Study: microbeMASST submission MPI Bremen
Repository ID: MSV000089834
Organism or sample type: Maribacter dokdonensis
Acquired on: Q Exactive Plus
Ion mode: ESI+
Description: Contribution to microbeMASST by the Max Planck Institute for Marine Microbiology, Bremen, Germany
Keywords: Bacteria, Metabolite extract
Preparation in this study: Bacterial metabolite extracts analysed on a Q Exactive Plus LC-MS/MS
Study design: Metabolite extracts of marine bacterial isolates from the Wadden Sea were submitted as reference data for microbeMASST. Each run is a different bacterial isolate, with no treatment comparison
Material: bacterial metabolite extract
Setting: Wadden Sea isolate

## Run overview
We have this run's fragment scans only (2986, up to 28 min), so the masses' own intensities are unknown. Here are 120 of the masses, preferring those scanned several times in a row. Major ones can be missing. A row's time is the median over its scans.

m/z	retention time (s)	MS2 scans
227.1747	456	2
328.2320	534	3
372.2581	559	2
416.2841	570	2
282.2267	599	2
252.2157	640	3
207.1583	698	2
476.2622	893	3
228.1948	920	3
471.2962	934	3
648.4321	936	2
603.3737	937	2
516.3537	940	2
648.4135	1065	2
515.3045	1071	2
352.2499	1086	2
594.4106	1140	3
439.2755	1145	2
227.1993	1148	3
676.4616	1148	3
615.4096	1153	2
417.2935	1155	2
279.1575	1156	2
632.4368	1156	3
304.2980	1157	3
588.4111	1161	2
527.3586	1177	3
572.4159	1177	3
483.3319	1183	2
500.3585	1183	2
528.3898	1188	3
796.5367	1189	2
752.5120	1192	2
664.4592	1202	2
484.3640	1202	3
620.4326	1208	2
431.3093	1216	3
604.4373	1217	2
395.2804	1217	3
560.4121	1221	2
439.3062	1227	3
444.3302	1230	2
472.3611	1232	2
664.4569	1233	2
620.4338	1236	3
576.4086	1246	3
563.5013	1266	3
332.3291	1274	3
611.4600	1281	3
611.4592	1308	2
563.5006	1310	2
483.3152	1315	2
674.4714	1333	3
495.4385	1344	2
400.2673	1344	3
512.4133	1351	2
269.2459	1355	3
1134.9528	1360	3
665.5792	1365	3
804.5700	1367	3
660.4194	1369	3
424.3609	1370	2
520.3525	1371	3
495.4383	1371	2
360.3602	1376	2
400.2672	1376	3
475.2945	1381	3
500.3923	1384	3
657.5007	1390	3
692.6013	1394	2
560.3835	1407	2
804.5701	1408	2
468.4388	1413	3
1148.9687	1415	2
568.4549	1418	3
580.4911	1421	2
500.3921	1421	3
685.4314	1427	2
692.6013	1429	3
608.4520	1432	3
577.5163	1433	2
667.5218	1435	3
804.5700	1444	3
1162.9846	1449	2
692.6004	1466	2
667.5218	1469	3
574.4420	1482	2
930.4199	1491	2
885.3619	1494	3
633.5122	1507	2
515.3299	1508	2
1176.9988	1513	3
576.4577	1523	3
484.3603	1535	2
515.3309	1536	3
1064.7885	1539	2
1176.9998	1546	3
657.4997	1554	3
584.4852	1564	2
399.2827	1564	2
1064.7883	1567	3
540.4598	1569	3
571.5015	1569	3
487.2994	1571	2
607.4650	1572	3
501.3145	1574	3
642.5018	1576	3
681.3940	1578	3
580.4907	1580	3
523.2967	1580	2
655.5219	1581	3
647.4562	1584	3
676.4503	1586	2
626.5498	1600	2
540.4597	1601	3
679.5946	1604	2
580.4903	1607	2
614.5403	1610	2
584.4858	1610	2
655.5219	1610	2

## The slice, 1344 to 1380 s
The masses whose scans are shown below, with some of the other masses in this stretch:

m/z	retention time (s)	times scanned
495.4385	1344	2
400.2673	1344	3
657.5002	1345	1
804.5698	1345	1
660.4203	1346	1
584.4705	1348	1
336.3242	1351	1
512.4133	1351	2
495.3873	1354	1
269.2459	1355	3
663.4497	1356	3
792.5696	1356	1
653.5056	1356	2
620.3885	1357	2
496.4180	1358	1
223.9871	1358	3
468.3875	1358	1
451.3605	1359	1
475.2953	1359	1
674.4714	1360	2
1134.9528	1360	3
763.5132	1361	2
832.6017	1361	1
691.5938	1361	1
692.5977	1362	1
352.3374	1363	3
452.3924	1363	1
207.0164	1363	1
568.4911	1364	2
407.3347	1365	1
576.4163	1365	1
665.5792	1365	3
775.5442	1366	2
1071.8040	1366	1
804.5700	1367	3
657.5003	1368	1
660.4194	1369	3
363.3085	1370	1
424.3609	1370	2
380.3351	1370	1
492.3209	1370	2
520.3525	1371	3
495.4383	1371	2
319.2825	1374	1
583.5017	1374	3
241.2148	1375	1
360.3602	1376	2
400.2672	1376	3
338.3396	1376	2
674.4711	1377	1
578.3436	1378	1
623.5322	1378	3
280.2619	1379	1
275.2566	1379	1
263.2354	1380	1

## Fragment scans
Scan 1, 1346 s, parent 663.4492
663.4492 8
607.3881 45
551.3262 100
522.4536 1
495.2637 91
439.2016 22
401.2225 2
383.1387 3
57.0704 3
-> Tris(2,4-di-tert-butylphenyl)phosphate, C42H63O4P, [M+H]+, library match (level 2). SMILES CC(C)(C)c1ccc(OP(=O)(Oc2ccc(C(C)(C)C)cc2C(C)(C)C)Oc2ccc(C(C)(C)C)cc2C(C)(C)C)c(C(C)(C)C)c1. Compound class: Organic phosphoric acids and derivatives.
Peak formulas, by exact mass:
  663.4492 = C42H64O4P+ precursor
  607.3881 = C38H56O4P+ (loss of C4H8)
  551.3262 = C34H48O4P+ (loss of C8H16)
  495.2637 = C30H40O4P+ (loss of C12H24)
  439.2016 = C26H32O4P+
  383.1387 = C22H24O4P+

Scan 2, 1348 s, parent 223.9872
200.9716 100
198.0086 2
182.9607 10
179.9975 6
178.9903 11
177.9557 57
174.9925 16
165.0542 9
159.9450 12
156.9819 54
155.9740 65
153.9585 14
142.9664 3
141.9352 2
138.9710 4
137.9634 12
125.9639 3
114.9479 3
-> Likely inorganic or metal-containing ion. Confidence 0.80.

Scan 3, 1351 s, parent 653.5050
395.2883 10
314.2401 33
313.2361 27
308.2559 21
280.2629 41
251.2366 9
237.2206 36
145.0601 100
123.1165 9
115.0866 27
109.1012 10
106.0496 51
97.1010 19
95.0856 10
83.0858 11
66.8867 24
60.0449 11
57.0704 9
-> Likely formula C37H68N2O7 ([M+H]+, ion C37H69N2O7+). Confidence 0.94. Likely class: Carboxylic acids and derivatives.
Peak formulas, by exact mass:
  395.2883 = C22H39N2O4+
  313.2361 = C18H33O4+
  280.2629 = C18H34NO+
  251.2366 = C17H31O+
  237.2206 = C16H29O+
  145.0601 = C5H9N2O3+
  123.1165 = C9H15+
  115.0866 = C5H11N2O+
  109.1012 = C8H13+
  106.0496 = C3H8NO3+
  97.1010 = C7H13+
  95.0856 = C7H11+
  83.0858 = C6H11+
  60.0449 = C2H6NO+
  57.0704 = C4H9+
Candidates for C37H68N2O7 [M+H]+, with the chance of each:
  CC(C)CCCCCCCC=CCCC(=O)OC(CCCCCCCCCCCC(C)C)CC(=O)NCC(=O)NC(CO)C(=O)O (20%)
  CCCCCCC=CCCCCCCCC(=O)OC(CCCCCCCC)CCCCCCC(=O)NCC(=O)NC(CO)C(=O)O (16%)
  other (64%)

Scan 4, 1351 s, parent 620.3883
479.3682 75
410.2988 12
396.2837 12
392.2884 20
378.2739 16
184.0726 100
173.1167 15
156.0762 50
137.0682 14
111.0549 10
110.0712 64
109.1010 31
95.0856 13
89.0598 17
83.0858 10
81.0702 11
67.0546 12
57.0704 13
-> Ion formula probably C31H59NO9P+.

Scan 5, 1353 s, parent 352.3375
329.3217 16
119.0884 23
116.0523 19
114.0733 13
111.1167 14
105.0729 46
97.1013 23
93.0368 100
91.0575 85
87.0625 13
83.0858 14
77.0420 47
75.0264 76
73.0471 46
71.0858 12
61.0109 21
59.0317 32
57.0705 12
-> Fragments with one fitting formula: 111.1167 C8H15+, 97.1013 C7H13+, 83.0858 C6H11+, 71.0858 C5H11+.

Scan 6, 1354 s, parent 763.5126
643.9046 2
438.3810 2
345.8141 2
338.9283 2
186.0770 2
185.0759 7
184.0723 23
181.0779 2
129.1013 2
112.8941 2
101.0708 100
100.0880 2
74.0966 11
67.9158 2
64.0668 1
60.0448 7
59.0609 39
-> Fragments with one fitting formula: 101.0708 C4H9N2O+, 74.0966 C4H12N+, 60.0448 C2H6NO+, 59.0609 C2H7N2+.

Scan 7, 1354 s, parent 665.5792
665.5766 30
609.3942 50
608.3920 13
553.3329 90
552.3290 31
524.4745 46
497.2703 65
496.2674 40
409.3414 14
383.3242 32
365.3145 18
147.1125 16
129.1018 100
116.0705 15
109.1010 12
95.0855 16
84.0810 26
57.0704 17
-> Composition C40H77N2O5+; not identified further. This scan alone may not settle the call.

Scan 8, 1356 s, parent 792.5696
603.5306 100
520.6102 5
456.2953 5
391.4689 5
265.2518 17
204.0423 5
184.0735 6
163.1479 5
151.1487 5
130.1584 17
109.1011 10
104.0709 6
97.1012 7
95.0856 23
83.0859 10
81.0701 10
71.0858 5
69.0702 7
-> Composition C42H83NO10P+; not identified further.

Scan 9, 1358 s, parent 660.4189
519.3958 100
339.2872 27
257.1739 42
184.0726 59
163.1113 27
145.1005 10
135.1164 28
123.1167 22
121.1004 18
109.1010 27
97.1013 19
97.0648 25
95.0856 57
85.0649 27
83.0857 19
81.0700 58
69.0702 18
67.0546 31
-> Ion formula probably C34H63NO9P+. Confidence 0.67.
Peak formulas, by exact mass:
  519.3958 = C32H56O3P+ (loss of C2H7NO6)
  257.1739 = C14H25O4+
  184.0726 = C5H15NO4P+
  163.1113 = C11H15O+
  145.1005 = C11H13+
  135.1164 = C10H15+
  123.1167 = C9H15+
  121.1004 = C9H13+
  109.1010 = C8H13+
  97.1013 = C7H13+
  97.0648 = C6H9O+
  95.0856 = C7H11+
  85.0649 = C5H9O+
  83.0857 = C6H11+
  81.0700 = C6H9+
  69.0702 = C5H9+
  67.0546 = C5H7+

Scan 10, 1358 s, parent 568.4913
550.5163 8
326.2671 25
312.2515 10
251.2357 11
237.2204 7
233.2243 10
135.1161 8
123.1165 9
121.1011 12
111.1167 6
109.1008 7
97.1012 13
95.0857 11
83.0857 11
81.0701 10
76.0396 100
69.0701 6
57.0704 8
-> [M+H]+ of C34H65NO5; a weak lead is CC(C)CCCCCCCCCCCC(=O)OC(CCCCCCCCCCCC(C)C)CC(=O)NCC(=O)O or something close to it. Confidence 0.52. Likely class: Carboxylic acids and derivatives.
Peak formulas, by exact mass:
  326.2671 = C19H36NO3+
  251.2357 = C17H31O+
  237.2204 = C16H29O+
  135.1161 = C10H15+
  123.1165 = C9H15+
  121.1011 = C9H13+
  111.1167 = C8H15+
  109.1008 = C8H13+
  97.1012 = C7H13+
  95.0857 = C7H11+
  83.0857 = C6H11+
  81.0701 = C6H9+
  76.0396 = C2H6NO2+
  69.0701 = C5H9+
  57.0704 = C4H9+
Candidates for C34H65NO5 [M+H]+, with the chance of each:
  CC(C)CCCCCCCCCCCC(=O)OC(CCCCCCCCCCCC(C)C)CC(=O)NCC(=O)O (29%)
  other (71%)

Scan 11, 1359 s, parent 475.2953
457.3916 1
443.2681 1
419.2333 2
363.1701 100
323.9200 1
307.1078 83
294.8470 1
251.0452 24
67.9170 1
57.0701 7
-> [M+H]+ of C28H43O4P; best candidate, uncertain: bis(2,4-ditert-butylphenyl) hydrogen phosphate, CC(C)(C)c1ccc(OP(=O)(O)Oc2ccc(C(C)(C)C)cc2C(C)(C)C)c(C(C)(C)C)c1. Confidence 0.59. Likely class: Organic phosphoric acids and derivatives.
Peak formulas, by exact mass:
  363.1701 = C20H28O4P+ (loss of C8H16)
  307.1078 = C16H20O4P+ (loss of C12H24)
  57.0701 = C4H9+
Candidates for C28H43O4P [M+H]+, with the chance of each:
  bis(2,4-ditert-butylphenyl) hydrogen phosphate, CC(C)(C)c1ccc(OP(=O)(O)Oc2ccc(C(C)(C)C)cc2C(C)(C)C)c(C(C)(C)C)c1 (59%)
  other (41%)

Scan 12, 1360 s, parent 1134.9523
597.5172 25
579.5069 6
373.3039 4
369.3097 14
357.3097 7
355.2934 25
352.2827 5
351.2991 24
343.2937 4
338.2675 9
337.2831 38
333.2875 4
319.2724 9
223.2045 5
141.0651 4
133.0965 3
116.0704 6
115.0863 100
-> Fragments with one fitting formula: 116.0704 C5H10NO2+, 115.0863 C5H11N2O+.

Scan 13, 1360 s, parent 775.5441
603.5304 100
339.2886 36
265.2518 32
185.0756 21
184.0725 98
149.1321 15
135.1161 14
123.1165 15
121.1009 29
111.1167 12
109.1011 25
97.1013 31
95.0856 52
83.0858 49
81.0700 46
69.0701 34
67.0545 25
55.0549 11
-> Fragments with one fitting formula: 149.1321 C11H17+, 135.1161 C10H15+, 123.1165 C9H15+, 121.1009 C9H13+, 111.1167 C8H15+, 109.1011 C8H13+, 97.1013 C7H13+, 95.0856 C7H11+, 83.0858 C6H11+, 81.0700 C6H9+, 69.0701 C5H9+, 67.0545 C5H7+.

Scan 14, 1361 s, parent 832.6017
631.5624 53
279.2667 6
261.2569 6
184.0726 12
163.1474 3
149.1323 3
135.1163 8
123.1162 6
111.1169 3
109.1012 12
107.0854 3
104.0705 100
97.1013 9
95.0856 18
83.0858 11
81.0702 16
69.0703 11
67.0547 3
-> Fragments with one fitting formula: 135.1163 C10H15+, 123.1162 C9H15+, 109.1012 C8H13+, 104.0705 C4H10NO2+, 97.1013 C7H13+, 95.0856 C7H11+, 83.0858 C6H11+, 81.0702 C6H9+, 69.0703 C5H9+.

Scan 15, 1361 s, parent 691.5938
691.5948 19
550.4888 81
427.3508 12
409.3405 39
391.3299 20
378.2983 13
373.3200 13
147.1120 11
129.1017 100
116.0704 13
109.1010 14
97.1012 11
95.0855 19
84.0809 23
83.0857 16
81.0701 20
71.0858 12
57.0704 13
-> Ion formula probably C42H79N2O5+. Confidence 0.64.
Peak formulas, by exact mass:
  691.5948 = C42H79N2O5+ precursor
  427.3508 = C24H47N2O4+
  409.3405 = C24H45N2O3+
  391.3299 = C24H43N2O2+
  378.2983 = C23H40NO3+
  373.3200 = C24H41N2O+
  147.1120 = C6H15N2O2+
  129.1017 = C6H13N2O+
  116.0704 = C5H10NO2+
  109.1010 = C8H13+
  97.1012 = C7H13+
  95.0855 = C7H11+
  84.0809 = C5H10N+
  83.0857 = C6H11+
  81.0701 = C6H9+
  71.0858 = C5H11+
  57.0704 = C4H9+

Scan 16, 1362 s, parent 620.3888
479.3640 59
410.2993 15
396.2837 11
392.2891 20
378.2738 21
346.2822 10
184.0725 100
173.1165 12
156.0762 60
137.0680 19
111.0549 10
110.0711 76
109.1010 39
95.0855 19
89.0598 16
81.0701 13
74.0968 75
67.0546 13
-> Ion formula probably C31H59NO9P+. Confidence 0.56.
Peak formulas, by exact mass:
  479.3640 = C29H52O3P+ (loss of C2H7NO6)
  184.0725 = C5H15NO4P+
  173.1165 = C9H17O3+
  109.1010 = C8H13+
  95.0855 = C7H11+
  81.0701 = C6H9+
  74.0968 = C4H12N+
  67.0546 = C5H7+

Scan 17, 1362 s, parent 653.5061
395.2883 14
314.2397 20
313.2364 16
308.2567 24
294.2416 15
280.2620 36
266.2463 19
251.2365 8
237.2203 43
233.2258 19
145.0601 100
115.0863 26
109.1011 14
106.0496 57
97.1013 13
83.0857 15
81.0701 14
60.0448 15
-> Likely formula C37H68N2O7 ([M+H]+, ion C37H69N2O7+). Confidence 0.97. Likely class: Carboxylic acids and derivatives.
Peak formulas, by exact mass:
  395.2883 = C22H39N2O4+
  313.2364 = C18H33O4+
  308.2567 = C19H34NO2+
  294.2416 = C18H32NO2+
  280.2620 = C18H34NO+
  251.2365 = C17H31O+
  237.2203 = C16H29O+
  233.2258 = C17H29+
  145.0601 = C5H9N2O3+
  115.0863 = C5H11N2O+
  109.1011 = C8H13+
  106.0496 = C3H8NO3+
  97.1013 = C7H13+
  83.0857 = C6H11+
  81.0701 = C6H9+
  60.0448 = C2H6NO+
Candidates for C37H68N2O7 [M+H]+, with the chance of each:
  CC(C)CCCCCCCC=CCCC(=O)OC(CCCCCCCCCCCC(C)C)CC(=O)NCC(=O)NC(CO)C(=O)O (20%)
  CCCCCCC=CCCCCCCCC(=O)OC(CCCCCCCC)CCCCCCC(=O)NCC(=O)NC(CO)C(=O)O (16%)
  other (64%)

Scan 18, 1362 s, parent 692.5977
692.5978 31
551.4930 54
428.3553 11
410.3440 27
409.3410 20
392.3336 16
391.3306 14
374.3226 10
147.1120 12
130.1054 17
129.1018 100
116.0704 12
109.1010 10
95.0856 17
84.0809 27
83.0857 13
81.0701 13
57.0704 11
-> Fragments with one fitting formula: 147.1120 C6H15N2O2+, 129.1018 C6H13N2O+, 116.0704 C5H10NO2+, 109.1010 C8H13+, 95.0856 C7H11+, 84.0809 C5H10N+, 83.0857 C6H11+, 81.0701 C6H9+, 57.0704 C4H9+. Possible markers: 84.0809 (lysine or pipecolate immonium).

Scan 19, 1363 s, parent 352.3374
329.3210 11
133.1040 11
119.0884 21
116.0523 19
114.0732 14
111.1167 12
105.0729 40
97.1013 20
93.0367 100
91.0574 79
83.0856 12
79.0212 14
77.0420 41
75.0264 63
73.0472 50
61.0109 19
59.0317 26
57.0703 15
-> Fragments with one fitting formula: 111.1167 C8H15+, 97.1013 C7H13+, 83.0856 C6H11+, 57.0703 C4H9+.

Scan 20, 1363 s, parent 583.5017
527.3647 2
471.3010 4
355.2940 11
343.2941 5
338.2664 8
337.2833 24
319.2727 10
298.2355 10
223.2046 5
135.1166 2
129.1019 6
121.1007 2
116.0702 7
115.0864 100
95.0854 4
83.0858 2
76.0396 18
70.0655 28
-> Likely formula C34H66N2O5 ([M+H]+, ion C34H67N2O5+). Confidence 0.97. Likely class: Carboxylic acids and derivatives.
Peak formulas, by exact mass:
  355.2940 = C20H39N2O3+
  343.2941 = C19H39N2O3+
  337.2833 = C20H37N2O2+
  319.2727 = C20H35N2O+
  223.2046 = C15H27O+
  129.1019 = C6H13N2O+
  116.0702 = C5H10NO2+
  115.0864 = C5H11N2O+
  95.0854 = C7H11+
  76.0396 = C2H6NO2+
  70.0655 = C4H8N+
Candidates for C34H66N2O5 [M+H]+, with the chance of each:
  CCCCCCCCCCCCCC(=O)OC(CCCCCCCCCCCC)CC(=O)NC(CCCN)C(=O)O (in silico) (8%)
  5-amino-2-(8-tridecanoyloxyhexadecanoylamino)pentanoic acid, CCCCCCCCCCCCC(=O)OC(CCCCCCCC)CCCCCCC(=O)NC(CCCN)C(=O)O (4%)
  5-amino-2-(9-dodecanoyloxyheptadecanoylamino)pentanoic acid, CCCCCCCCCCCC(=O)OC(CCCCCCCC)CCCCCCCC(=O)NC(CCCN)C(=O)O (4%)
  other (84%)

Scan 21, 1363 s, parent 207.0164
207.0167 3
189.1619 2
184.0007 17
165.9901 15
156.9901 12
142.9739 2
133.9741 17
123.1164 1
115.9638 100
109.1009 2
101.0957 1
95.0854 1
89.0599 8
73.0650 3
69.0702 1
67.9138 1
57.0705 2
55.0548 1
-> Likely inorganic or metal-containing ion. Confidence 0.80.

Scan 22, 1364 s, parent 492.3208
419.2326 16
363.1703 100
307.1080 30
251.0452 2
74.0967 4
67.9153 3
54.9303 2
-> Ion formula probably C28H47NO4P+. Confidence 0.68.
Peak formulas, by exact mass:
  419.2326 = C24H36O4P+ (loss of C4H11N)
  363.1703 = C20H28O4P+ (loss of C8H19N)
  307.1080 = C16H20O4P+ (loss of C12H27N)
Candidates for C28H43O4P [M+NH4]+, with the chance of each:
  bis(2,4-ditert-butylphenyl) hydrogen phosphate, CC(C)(C)c1ccc(OP(=O)(O)Oc2ccc(C(C)(C)C)cc2C(C)(C)C)c(C(C)(C)C)c1 (13%)
  bis(2,6-ditert-butylphenyl) hydrogen phosphate, CC(C)(C)c1cccc(C(C)(C)C)c1OP(=O)(O)Oc1c(C(C)(C)C)cccc1C(C)(C)C (5%)
  other (82%)

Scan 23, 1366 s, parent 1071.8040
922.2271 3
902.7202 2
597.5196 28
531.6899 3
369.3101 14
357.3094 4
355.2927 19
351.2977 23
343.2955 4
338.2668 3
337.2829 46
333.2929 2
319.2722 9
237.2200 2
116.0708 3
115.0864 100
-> [M+NH4]+ of C63H108NO9P; a weak lead is CCC=CCC=CCC=CCC=CCC=CCCCCCCCCCC(=O)OCC(COP(=O)(O)OCCNC(=O)CCCCCCCC=CCC=CCC=CCC)OC(=O)CCCCCCCCCCCCC or something close to it. Confidence 0.50.
Peak formulas, by exact mass:
  597.5196 = C35H69N2O5+
  369.3101 = C21H41N2O3+
  357.3094 = C20H41N2O3+
  115.0864 = C5H11N2O+

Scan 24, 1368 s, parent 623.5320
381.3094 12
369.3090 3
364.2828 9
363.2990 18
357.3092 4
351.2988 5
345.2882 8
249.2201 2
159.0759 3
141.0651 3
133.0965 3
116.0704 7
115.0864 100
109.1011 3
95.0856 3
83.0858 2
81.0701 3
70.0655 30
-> Likely formula C37H70N2O5 ([M+H]+, ion C37H71N2O5+). Confidence 0.99. Likely class: Carboxylic acids and derivatives.
Peak formulas, by exact mass:
  381.3094 = C22H41N2O3+
  364.2828 = C22H38NO3+
  363.2990 = C22H39N2O2+
  357.3092 = C20H41N2O3+
  351.2988 = C21H39N2O2+
  116.0704 = C5H10NO2+
  115.0864 = C5H11N2O+
  70.0655 = C4H8N+
Candidates for C37H70N2O5 [M+H]+, with the chance of each:
  CCCCCCCC=CC(CCCCCCC(=O)NC(CCCN)C(=O)O)OC(=O)CCCCCCCCCCCCCC (16%)
  CCCCCCC=CCCCCCCCC(=O)OC(CCCCCCCC)CCCCCCC(=O)NC(CCCN)C(=O)O (6%)
  CCCCCCCCC=CCCCC(CCCCCCCC(=O)NC(CCCN)C(=O)O)OC(=O)CCCCCCCCC (5%)
  other (73%)

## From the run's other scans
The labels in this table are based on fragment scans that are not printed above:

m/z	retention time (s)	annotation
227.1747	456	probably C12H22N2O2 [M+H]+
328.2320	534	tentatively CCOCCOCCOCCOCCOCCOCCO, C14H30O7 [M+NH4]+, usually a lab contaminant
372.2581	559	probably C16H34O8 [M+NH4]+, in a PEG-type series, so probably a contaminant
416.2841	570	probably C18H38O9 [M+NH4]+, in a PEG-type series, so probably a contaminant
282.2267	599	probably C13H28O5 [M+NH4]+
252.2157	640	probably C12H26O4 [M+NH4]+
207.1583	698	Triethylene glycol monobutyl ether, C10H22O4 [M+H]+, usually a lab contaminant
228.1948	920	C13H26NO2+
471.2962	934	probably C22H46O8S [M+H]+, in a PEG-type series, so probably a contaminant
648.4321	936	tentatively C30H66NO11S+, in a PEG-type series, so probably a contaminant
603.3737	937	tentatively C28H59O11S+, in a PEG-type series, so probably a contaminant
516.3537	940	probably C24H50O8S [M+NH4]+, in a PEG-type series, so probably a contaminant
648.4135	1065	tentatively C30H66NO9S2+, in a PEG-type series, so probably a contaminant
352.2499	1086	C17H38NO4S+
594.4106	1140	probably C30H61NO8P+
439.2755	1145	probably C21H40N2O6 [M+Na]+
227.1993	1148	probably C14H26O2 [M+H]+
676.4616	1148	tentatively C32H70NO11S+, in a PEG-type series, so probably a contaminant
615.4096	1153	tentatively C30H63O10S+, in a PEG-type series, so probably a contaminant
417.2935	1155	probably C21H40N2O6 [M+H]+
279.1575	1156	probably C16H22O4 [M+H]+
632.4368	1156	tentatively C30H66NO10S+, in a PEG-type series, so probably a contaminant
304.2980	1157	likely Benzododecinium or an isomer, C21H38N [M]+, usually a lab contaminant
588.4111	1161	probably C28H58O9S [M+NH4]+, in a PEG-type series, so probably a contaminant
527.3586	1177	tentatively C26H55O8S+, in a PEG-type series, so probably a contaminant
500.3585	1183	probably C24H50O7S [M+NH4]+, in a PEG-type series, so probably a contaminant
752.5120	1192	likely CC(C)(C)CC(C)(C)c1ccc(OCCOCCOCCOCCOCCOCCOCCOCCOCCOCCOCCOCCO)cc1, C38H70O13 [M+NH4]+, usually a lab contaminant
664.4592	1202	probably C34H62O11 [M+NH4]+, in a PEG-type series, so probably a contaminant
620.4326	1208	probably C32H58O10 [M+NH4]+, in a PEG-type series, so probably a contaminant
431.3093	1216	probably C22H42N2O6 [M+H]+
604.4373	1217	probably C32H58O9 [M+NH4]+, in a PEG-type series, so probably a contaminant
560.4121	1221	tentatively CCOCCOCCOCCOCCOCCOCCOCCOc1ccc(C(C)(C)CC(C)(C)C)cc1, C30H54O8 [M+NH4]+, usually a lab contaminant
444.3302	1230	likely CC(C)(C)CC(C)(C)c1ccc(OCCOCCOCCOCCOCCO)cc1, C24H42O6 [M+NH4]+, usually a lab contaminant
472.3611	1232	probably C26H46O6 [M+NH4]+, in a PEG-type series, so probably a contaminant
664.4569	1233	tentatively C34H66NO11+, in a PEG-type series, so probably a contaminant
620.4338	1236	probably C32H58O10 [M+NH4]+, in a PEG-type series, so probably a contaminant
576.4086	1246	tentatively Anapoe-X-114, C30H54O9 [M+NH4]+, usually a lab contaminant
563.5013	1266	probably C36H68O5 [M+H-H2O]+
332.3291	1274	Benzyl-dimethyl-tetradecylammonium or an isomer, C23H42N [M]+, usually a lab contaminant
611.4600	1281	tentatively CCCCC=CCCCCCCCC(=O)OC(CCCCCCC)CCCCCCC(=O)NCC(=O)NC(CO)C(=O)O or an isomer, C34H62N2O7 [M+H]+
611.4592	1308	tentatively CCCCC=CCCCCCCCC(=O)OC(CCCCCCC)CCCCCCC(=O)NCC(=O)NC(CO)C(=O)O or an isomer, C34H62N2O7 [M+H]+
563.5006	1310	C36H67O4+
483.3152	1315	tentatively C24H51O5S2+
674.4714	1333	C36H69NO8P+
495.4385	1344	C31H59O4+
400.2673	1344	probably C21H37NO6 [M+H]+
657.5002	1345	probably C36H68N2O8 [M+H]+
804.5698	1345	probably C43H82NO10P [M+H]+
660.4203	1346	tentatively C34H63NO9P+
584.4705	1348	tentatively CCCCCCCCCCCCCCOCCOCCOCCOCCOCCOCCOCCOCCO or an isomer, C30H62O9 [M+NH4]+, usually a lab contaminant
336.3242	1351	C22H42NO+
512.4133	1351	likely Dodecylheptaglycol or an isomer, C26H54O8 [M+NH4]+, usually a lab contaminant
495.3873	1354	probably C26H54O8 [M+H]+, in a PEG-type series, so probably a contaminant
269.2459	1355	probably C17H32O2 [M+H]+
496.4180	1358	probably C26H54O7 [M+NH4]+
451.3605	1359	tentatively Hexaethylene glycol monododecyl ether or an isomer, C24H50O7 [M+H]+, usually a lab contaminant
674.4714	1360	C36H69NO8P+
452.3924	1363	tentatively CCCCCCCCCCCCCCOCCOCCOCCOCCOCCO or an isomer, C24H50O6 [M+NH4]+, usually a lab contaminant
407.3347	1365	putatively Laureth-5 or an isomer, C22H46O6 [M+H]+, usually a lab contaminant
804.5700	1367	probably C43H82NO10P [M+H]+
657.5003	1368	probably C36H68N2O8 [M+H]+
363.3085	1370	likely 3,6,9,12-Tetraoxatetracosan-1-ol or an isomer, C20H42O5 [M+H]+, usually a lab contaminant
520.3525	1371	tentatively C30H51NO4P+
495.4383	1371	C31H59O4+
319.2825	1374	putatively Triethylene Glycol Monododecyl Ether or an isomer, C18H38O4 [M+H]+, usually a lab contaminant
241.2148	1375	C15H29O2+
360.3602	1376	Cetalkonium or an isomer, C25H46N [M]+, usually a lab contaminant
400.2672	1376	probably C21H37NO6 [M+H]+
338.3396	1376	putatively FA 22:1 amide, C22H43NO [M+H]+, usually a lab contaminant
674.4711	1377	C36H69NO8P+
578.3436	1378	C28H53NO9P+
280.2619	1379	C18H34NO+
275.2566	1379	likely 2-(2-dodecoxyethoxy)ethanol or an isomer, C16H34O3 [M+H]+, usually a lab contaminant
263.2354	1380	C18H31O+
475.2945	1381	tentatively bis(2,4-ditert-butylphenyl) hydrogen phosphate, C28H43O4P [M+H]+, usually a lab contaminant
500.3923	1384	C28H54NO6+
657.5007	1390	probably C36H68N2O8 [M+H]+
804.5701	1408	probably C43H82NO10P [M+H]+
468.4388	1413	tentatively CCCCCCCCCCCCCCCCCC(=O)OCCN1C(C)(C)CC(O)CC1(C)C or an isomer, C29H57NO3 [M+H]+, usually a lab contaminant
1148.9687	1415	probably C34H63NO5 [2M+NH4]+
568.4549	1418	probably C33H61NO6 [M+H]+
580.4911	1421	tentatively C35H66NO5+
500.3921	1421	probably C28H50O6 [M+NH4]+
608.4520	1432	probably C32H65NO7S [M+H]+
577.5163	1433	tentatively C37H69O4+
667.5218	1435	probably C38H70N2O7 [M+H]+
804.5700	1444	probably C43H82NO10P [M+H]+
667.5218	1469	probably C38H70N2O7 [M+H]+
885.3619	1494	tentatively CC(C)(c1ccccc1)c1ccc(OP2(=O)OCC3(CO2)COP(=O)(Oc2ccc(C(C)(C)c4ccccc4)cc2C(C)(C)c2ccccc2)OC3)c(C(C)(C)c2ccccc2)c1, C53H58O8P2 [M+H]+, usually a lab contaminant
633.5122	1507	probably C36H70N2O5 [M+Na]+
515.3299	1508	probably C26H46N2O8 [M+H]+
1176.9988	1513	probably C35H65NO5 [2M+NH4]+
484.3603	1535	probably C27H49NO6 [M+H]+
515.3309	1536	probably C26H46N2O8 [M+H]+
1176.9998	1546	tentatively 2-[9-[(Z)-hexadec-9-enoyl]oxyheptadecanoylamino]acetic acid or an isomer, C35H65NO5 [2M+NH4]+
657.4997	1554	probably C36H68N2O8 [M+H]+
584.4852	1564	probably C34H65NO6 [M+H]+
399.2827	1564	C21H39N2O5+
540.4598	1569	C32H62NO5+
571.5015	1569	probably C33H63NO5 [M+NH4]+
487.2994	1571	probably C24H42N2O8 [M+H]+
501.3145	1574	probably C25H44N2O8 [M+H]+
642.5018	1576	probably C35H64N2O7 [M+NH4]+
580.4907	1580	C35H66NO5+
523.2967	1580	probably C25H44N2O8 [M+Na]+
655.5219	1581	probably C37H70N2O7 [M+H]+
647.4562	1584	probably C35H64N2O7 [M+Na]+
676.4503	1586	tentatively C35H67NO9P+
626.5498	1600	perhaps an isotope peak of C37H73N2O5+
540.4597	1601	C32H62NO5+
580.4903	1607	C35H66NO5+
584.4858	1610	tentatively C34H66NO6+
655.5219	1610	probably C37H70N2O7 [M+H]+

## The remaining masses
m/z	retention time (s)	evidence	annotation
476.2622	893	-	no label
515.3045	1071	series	probably an ethoxylated polymer, in a series with steps of C2H4O
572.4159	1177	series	probably an ethoxylated polymer, in a series with steps of C2H4O
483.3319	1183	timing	probably [M+H]+ of the molecule that gives 500.3585 (C24H50O7S), in a PEG-type series, so probably a contaminant
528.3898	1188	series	probably an ethoxylated polymer, in a series with steps of C2H4O
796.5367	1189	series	probably an ethoxylated polymer, in a series with steps of C2H4O
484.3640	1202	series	probably an ethoxylated polymer, in a series with steps of C2H4O
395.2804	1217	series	probably an ethoxylated polymer, in a series with steps of C2H4O
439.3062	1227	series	probably an ethoxylated polymer, in a series with steps of C2H4O
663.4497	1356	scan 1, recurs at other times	putatively Tris(2,4-di-tert-butylphenyl)phosphate, C42H63O4P [M+H]+, usually a lab contaminant (perhaps background, or a peak's tail)
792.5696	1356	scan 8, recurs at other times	probably C42H83NO10P+ (perhaps background, or a peak's tail)
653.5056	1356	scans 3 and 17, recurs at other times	probably C37H68N2O7 [M+H]+ (perhaps background, or a peak's tail)
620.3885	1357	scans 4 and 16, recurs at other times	tentatively C31H59NO9P+ (perhaps background, or a peak's tail)
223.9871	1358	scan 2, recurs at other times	probably an inorganic or metal-containing ion (perhaps background, or a peak's tail)
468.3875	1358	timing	probably [M+NH4]+ of the molecule that gives 451.3605 (tentatively Hexaethylene glycol monododecyl ether or an isomer), usually a lab contaminant
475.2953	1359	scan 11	tentatively bis(2,4-ditert-butylphenyl) hydrogen phosphate, C28H43O4P [M+H]+, usually a lab contaminant
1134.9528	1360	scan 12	no label
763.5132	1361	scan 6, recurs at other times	no label (perhaps background, or a peak's tail)
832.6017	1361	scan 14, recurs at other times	no label (perhaps background, or a peak's tail)
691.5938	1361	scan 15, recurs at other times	tentatively C42H79N2O5+ (perhaps background, or a peak's tail)
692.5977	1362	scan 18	no label
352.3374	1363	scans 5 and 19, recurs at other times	no label (perhaps background, or a peak's tail)
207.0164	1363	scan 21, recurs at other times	probably an inorganic or metal-containing ion (perhaps background, or a peak's tail)
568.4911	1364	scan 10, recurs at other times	tentatively CC(C)CCCCCCCCCCCC(=O)OC(CCCCCCCCCCCC(C)C)CC(=O)NCC(=O)O or an isomer, C34H65NO5 [M+H]+ (perhaps background, or a peak's tail)
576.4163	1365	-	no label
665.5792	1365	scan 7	probably C40H77N2O5+
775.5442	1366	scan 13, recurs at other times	no label (perhaps background, or a peak's tail)
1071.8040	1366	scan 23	tentatively CCC=CCC=CCC=CCC=CCC=CCCCCCCCCCC(=O)OCC(COP(=O)(O)OCCNC(=O)CCCCCCCC=CCC=CCC=CCC)OC(=O)CCCCCCCCCCCCC or an isomer, C63H108NO9P [M+NH4]+
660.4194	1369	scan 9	tentatively C34H63NO9P+
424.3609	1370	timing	probably [M+NH4]+ of the molecule that gives 407.3347 (putatively Laureth-5 or an isomer), usually a lab contaminant
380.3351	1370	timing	probably [M+NH4]+ of the molecule that gives 363.3085 (likely 3,6,9,12-Tetraoxatetracosan-1-ol or an isomer), usually a lab contaminant
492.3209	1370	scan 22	tentatively C28H47NO4P+
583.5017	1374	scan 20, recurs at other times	probably C34H66N2O5 [M+H]+ (perhaps background, or a peak's tail)
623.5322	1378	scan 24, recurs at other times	probably C37H70N2O5 [M+H]+ (perhaps background, or a peak's tail)
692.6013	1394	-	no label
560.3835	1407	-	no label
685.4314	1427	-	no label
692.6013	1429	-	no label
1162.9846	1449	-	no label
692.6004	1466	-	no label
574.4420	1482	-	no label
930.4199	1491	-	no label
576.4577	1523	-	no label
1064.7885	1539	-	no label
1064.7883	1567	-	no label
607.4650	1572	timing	probably [M+H-H2O]+ of the molecule that gives 642.5018 (C35H64N2O7)
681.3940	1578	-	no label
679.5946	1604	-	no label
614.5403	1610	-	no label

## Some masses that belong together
- At 1183 s, 2 masses probably come from one molecule, C24H50O7S, in a PEG-type series, so probably a contaminant: 500.3585 [M+NH4]+ and 483.3319 [M+H]+.
- At 1359 s, 2 masses probably come from one molecule, tentatively Hexaethylene glycol monododecyl ether or an isomer (C24H50O7), usually a lab contaminant: 451.3605 [M+H]+ and 468.3875 [M+NH4]+.
- At 1365 s, 2 masses probably come from one molecule, putatively Laureth-5 or an isomer (C22H46O6), usually a lab contaminant: 407.3347 [M+H]+ and 424.3609 [M+NH4]+.
- At 1370 s, 2 masses probably come from one molecule, likely 3,6,9,12-Tetraoxatetracosan-1-ol or an isomer (C20H42O5), usually a lab contaminant: 363.3085 [M+H]+ and 380.3351 [M+NH4]+.
- At 1576 s, 2 masses probably come from one molecule, C35H64N2O7: 642.5018 [M+NH4]+ and 607.4650 [M+H-H2O]+.